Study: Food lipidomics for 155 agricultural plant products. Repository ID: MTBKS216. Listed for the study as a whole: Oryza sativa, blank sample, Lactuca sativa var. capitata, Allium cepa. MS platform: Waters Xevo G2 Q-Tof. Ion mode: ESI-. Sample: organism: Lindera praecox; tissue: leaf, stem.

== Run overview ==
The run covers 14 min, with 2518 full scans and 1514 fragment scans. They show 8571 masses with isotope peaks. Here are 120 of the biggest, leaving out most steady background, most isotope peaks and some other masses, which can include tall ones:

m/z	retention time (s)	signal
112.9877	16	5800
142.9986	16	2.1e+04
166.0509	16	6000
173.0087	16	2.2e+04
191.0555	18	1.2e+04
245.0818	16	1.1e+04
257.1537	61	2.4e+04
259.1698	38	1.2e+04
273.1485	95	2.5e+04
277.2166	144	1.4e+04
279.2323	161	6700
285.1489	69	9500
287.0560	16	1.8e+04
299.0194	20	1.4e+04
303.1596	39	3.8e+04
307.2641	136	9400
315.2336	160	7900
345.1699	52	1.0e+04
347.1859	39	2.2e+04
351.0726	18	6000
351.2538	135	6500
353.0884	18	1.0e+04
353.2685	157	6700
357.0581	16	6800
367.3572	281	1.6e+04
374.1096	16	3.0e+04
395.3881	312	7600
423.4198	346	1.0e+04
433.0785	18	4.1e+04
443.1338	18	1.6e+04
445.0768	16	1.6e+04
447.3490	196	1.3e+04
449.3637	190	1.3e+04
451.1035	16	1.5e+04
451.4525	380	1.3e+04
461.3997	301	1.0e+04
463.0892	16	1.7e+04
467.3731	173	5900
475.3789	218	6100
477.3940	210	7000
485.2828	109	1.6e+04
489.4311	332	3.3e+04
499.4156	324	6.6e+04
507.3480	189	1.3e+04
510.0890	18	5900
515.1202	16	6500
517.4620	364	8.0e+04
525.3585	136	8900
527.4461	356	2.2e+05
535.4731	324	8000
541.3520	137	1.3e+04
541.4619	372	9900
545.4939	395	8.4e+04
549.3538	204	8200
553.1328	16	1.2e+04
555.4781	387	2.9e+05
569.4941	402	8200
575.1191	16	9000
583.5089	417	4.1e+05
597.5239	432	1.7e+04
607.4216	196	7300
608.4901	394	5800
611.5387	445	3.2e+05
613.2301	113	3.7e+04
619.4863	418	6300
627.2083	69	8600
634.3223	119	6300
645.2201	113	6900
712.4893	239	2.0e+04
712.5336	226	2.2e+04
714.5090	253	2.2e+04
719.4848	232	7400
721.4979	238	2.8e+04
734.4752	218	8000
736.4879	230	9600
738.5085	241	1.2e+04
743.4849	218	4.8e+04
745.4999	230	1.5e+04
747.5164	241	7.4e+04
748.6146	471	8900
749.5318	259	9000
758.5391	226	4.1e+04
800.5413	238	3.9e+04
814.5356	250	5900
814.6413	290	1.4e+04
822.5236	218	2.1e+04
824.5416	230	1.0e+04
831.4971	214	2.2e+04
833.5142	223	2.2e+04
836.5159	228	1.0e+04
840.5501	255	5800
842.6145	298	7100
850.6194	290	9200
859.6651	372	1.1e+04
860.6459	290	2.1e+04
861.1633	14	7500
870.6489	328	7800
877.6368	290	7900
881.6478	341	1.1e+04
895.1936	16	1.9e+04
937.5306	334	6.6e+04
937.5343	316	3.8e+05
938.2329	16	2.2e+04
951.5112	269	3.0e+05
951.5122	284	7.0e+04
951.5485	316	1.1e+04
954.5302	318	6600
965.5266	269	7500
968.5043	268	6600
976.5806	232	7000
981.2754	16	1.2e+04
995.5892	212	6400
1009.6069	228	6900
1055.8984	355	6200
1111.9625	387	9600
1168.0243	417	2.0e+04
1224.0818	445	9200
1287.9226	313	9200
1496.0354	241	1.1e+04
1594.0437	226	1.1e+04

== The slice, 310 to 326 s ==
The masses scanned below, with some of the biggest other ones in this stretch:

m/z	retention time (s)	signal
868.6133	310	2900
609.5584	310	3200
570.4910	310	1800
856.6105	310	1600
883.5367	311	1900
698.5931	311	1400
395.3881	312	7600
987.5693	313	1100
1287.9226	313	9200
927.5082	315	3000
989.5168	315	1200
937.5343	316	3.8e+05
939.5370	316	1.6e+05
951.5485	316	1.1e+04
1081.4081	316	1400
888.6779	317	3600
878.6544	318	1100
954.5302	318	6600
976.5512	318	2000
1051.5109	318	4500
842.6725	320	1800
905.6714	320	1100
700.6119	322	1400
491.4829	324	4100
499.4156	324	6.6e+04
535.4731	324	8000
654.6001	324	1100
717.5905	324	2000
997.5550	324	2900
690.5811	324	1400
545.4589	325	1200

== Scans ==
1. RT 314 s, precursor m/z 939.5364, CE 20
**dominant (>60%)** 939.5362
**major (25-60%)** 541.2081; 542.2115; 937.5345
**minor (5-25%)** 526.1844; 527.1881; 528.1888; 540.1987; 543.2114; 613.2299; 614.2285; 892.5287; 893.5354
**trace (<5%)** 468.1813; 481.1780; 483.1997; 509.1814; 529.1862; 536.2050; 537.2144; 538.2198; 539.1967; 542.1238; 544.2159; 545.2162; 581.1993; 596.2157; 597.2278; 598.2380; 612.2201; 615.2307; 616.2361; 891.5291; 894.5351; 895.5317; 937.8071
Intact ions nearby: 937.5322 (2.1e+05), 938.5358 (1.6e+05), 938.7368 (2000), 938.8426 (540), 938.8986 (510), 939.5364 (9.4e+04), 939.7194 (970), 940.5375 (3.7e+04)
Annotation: Losses from the precursor: CH2O2 to 893.5354, CH4S to 891.5291.

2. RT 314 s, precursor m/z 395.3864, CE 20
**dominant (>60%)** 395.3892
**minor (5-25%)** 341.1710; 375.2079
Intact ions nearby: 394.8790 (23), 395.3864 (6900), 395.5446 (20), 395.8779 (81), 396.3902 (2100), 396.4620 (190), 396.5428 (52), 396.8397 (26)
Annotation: The ion is C26H51O2-. A better scan would help confirm this.

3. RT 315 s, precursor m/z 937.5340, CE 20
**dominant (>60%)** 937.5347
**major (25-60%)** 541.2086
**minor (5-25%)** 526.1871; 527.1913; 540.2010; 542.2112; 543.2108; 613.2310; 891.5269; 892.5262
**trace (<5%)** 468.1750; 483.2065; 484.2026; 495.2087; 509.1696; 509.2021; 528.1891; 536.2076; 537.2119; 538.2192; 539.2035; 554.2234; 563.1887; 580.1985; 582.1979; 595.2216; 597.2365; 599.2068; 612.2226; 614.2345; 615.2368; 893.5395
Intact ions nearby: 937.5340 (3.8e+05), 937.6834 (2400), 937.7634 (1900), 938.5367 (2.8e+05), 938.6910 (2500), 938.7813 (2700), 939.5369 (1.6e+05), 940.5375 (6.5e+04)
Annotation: Losses from the precursor: CO2 to 893.5395, CH2O2 to 891.5269.

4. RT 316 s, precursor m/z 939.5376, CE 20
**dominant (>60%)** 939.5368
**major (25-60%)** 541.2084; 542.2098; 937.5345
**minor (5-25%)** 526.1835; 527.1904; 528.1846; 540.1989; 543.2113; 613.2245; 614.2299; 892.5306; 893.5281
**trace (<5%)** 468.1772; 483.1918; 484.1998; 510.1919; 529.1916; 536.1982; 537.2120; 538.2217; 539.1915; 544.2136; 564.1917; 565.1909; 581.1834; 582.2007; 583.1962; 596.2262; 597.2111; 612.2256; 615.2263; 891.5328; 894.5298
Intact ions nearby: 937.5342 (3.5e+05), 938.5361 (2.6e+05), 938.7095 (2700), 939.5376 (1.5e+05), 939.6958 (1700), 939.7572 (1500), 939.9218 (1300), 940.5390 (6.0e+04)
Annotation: Losses from the precursor: CH2O2 to 893.5281, CH4S to 891.5328.

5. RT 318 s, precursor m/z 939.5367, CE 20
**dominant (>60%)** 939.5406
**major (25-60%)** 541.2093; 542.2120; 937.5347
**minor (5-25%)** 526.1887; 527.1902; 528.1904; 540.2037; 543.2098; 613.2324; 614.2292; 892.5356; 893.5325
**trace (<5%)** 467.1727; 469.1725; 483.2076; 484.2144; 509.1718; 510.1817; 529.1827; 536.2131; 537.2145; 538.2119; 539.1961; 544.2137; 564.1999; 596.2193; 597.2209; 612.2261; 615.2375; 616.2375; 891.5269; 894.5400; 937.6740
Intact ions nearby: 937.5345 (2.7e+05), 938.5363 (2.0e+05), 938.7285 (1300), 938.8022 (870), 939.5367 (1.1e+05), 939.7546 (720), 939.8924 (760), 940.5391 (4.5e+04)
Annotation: Losses from the precursor: CH2O2 to 893.5325, CH4S to 891.5269.

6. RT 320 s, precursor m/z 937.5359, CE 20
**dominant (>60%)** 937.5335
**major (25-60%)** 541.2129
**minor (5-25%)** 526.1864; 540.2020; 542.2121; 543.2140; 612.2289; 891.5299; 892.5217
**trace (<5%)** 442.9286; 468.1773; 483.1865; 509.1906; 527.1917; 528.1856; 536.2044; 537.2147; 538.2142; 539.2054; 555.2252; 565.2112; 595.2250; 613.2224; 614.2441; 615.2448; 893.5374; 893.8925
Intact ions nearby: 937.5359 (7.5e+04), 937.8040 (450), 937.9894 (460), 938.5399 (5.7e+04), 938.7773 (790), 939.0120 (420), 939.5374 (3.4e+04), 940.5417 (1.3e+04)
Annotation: Losses from the precursor: CH3NO to 892.5217, CH2O2 to 891.5299.

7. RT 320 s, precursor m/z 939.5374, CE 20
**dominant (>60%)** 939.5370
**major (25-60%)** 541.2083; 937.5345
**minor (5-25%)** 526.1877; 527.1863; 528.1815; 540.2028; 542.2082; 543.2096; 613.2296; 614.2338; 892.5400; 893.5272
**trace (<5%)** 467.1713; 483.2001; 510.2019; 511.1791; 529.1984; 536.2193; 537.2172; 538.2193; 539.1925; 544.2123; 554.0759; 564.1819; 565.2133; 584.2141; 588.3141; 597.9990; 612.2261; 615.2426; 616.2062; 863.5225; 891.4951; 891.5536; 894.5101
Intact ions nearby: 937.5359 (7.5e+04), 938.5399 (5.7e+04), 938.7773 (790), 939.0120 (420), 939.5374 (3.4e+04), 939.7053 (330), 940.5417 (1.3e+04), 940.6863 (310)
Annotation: Losses from the precursor: CH3NO to 894.5101, CH2O2 to 893.5272.

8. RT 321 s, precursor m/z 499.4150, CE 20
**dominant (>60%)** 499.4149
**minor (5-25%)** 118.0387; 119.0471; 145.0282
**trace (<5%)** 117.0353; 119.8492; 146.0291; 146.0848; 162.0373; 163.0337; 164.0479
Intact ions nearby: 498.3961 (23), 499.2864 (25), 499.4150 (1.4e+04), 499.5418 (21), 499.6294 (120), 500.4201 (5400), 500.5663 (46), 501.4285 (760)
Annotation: The ion is C33H55O3-. A better scan would help confirm this.

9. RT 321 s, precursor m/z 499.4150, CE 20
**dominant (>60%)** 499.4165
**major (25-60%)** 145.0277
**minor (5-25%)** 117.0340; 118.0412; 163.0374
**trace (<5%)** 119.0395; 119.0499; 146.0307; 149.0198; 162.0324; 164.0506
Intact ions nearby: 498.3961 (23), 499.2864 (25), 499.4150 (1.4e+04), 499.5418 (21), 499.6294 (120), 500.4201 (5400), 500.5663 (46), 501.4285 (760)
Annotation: [M-H]- of C33H56O3; probably tetracosyl 3-(4-hydroxyphenyl)prop-2-enoate, CCCCCCCCCCCCCCCCCCCCCCCCOC(=O)C=Cc1ccc(O)cc1 or a near isomer. Likely class: Cinnamic acids and derivatives.
Peak assignments: 117.0340 = C8H5O-; 119.0499 = C8H7O-; 145.0277 = C9H5O2-; 499.4165 = C33H55O3- (precursor)

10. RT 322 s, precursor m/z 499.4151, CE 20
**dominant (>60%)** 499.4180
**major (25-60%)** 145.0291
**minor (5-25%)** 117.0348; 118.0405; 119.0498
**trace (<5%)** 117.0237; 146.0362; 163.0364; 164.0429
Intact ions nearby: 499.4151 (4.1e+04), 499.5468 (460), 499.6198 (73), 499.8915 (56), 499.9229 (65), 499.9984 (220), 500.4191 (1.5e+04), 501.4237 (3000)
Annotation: [M-H]- of C33H56O3; probably tetracosyl 3-(4-hydroxyphenyl)prop-2-enoate, CCCCCCCCCCCCCCCCCCCCCCCCOC(=O)C=Cc1ccc(O)cc1 or a near isomer. Likely class: Cinnamic acids and derivatives.
Peak assignments: 117.0348 = C8H5O-; 119.0498 = C8H7O-; 145.0291 = C9H5O2-; 499.4180 = C33H55O3- (precursor)

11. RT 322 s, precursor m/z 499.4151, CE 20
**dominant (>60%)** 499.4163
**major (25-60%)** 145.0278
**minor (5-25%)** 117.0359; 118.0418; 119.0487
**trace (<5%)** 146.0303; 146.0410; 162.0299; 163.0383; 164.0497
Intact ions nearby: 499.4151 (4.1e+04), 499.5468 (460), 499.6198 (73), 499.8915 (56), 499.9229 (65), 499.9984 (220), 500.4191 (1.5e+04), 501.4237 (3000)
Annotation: [M-H]- of C33H56O3; probably tetracosyl 3-(4-hydroxyphenyl)prop-2-enoate, CCCCCCCCCCCCCCCCCCCCCCCCOC(=O)C=Cc1ccc(O)cc1 or a near isomer. Likely class: Cinnamic acids and derivatives.
Peak assignments: 117.0359 = C8H5O-; 119.0487 = C8H7O-; 145.0278 = C9H5O2-; 163.0383 = C9H7O3-; 499.4163 = C33H55O3- (precursor)

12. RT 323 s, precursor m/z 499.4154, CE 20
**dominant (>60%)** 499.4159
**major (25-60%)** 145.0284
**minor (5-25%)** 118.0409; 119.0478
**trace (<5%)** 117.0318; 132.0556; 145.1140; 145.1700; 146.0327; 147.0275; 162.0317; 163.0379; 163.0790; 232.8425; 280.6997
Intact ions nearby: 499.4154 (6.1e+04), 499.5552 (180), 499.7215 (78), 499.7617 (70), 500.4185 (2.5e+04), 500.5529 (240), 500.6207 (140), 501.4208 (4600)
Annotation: [M-H]- of C33H56O3; a weak lead is tetracosyl 3-(4-hydroxyphenyl)prop-2-enoate, CCCCCCCCCCCCCCCCCCCCCCCCOC(=O)C=Cc1ccc(O)cc1 or something close to it. Likely class: Cinnamic acids and derivatives. A better scan would help confirm this.
Peak assignments: 145.0284 = C9H5O2-; 163.0379 = C9H7O3-; 499.4159 = C33H55O3- (precursor)

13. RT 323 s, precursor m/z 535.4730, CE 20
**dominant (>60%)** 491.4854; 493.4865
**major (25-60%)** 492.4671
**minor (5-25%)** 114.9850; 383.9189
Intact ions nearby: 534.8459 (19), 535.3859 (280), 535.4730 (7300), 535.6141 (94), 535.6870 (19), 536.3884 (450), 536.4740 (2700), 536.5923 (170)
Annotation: Losses from the precursor: HNCO to 492.4671, CO2 to 491.4854.

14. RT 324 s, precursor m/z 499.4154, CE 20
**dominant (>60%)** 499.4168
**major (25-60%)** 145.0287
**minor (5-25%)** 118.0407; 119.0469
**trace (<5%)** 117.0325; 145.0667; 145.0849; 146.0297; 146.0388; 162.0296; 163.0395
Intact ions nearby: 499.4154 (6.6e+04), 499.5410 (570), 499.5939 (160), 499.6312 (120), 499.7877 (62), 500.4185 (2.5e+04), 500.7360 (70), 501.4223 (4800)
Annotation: [M-H]- of C33H56O3; probably tetracosyl 3-(4-hydroxyphenyl)prop-2-enoate, CCCCCCCCCCCCCCCCCCCCCCCCOC(=O)C=Cc1ccc(O)cc1 or a near isomer. Likely class: Cinnamic acids and derivatives.
Peak assignments: 117.0325 = C8H5O-; 145.0287 = C9H5O2-; 163.0395 = C9H7O3-; 499.4168 = C33H55O3- (precursor)

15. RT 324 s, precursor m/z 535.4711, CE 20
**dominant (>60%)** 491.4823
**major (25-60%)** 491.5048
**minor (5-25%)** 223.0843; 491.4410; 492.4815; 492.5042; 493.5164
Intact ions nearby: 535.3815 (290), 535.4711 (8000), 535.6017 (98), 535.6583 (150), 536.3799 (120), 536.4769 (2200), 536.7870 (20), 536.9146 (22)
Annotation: Ion formula probably C34H63O4-.
Peak assignments: 491.4410 = C32H59O3-; 491.4823 = C33H63O2-

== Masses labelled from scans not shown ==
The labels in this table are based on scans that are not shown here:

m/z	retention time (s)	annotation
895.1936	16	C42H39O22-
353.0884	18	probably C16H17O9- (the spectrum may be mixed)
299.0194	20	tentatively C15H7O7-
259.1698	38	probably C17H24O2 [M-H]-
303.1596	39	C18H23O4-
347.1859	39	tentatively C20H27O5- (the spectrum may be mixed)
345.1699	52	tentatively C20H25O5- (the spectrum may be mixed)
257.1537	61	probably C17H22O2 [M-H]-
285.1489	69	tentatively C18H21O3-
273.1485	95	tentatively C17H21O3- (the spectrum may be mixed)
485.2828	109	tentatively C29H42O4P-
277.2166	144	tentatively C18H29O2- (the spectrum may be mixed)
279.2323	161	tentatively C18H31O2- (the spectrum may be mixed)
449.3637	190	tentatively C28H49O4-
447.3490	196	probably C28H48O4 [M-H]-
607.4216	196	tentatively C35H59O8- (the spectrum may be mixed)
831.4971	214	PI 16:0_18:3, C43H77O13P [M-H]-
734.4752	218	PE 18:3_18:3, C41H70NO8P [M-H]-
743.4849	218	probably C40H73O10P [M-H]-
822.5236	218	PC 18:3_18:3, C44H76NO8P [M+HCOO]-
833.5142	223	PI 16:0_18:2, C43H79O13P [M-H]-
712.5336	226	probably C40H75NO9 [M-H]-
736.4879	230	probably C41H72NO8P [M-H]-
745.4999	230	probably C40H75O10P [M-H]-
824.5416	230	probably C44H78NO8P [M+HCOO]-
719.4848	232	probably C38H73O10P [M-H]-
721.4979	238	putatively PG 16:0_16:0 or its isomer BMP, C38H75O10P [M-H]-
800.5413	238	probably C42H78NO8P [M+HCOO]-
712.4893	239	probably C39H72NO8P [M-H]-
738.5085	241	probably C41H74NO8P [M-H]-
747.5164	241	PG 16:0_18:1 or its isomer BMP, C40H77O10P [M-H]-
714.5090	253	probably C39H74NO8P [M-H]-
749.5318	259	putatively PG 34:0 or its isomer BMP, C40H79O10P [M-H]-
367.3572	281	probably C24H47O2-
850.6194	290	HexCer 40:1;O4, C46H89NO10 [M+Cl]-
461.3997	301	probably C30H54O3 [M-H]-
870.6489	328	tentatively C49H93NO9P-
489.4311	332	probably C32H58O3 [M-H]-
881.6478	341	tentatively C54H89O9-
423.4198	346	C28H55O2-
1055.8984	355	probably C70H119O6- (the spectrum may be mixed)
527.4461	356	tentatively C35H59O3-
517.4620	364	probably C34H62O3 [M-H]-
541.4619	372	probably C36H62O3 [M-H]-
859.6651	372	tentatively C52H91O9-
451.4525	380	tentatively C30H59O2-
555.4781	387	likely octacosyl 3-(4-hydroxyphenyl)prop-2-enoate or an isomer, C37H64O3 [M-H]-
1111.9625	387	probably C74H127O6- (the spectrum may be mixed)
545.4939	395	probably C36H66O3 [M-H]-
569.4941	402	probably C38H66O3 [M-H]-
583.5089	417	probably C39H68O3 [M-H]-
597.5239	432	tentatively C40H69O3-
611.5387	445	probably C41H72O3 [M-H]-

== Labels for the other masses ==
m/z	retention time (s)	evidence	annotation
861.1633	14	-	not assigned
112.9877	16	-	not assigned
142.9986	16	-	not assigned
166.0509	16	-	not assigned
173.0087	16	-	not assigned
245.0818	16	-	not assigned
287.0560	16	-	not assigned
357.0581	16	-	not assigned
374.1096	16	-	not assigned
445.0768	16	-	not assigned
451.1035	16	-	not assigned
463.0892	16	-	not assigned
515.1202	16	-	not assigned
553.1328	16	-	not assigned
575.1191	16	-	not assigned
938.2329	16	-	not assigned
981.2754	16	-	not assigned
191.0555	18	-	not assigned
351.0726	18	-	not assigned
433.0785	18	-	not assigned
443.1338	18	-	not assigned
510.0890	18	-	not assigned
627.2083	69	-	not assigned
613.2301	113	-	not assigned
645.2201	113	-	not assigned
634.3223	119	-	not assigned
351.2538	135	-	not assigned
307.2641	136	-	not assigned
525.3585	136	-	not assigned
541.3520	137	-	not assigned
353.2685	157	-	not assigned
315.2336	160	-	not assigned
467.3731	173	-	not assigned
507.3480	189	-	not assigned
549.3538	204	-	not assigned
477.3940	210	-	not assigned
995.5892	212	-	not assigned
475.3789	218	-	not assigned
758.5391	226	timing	probably [M+HCOO]- of the molecule that gives 712.5336 (C40H75NO9)
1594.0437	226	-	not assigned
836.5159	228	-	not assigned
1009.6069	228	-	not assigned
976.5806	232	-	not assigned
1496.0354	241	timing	probably [2M-H]- of the molecule that gives 747.5164 (PG 16:0_18:1 or its isomer BMP)
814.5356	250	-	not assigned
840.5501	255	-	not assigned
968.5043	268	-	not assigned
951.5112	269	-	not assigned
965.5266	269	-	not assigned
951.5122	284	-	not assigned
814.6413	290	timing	probably [M-H]- of the molecule that gives 850.6194 (HexCer 40:1;O4)
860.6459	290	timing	probably [M+HCOO]- of the molecule that gives 850.6194 (HexCer 40:1;O4)
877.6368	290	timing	probably [M+NO3]- of the molecule that gives 850.6194 (HexCer 40:1;O4)
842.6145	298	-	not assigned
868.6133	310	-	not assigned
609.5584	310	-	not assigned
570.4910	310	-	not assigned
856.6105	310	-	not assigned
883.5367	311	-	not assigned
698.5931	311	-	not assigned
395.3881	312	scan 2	probably C26H51O2-
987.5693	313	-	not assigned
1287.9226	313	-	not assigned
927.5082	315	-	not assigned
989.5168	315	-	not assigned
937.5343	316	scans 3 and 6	not assigned
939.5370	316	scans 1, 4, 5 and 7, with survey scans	probably an isotope peak of 937.5343
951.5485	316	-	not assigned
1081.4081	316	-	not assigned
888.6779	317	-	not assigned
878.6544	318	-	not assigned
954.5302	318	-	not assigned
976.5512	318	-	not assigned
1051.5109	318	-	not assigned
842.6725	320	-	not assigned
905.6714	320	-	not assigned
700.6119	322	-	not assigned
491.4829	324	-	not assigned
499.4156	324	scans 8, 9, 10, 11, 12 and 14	likely tetracosyl 3-(4-hydroxyphenyl)prop-2-enoate or an isomer, C33H56O3 [M-H]-
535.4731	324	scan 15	tentatively C34H63O4-
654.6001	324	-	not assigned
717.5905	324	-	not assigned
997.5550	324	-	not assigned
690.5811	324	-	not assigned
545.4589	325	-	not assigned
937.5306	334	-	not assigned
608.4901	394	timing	probably [M+NO3]- of the molecule that gives 545.4939 (C36H66O3)
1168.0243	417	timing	probably [2M-H]- of the molecule that gives 583.5089 (C39H68O3)
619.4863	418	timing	probably [M+Cl]- of the molecule that gives 583.5089 (C39H68O3)
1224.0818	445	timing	probably [2M-H]- of the molecule that gives 611.5387 (C41H72O3)
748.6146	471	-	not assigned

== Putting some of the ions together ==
- At 226 s, 2 masses probably come from one molecule, C40H75NO9: 712.5336 [M-H]- and 758.5391 [M+HCOO]-.
- At 241 s, 2 masses probably come from one molecule, PG 16:0_18:1 or its isomer BMP (C40H77O10P): 747.5164 [M-H]- and 1496.0354 [2M-H]-.
- At 290 s, 4 masses probably come from one molecule, HexCer 40:1;O4 (C46H89NO10): 850.6194 [M+Cl]-, 814.6413 [M-H]-, 860.6459 [M+HCOO]- and 877.6368 [M+NO3]-.
- At 395 s, 2 masses probably come from one molecule, C36H66O3: 545.4939 [M-H]- and 608.4901 [M+NO3]-.
- At 417 s, 3 masses probably come from one molecule, C39H68O3: 583.5089 [M-H]-, 619.4863 [M+Cl]- and 1168.0243 [2M-H]-.
- At 445 s, 2 masses probably come from one molecule, C41H72O3: 611.5387 [M-H]- and 1224.0818 [2M-H]-.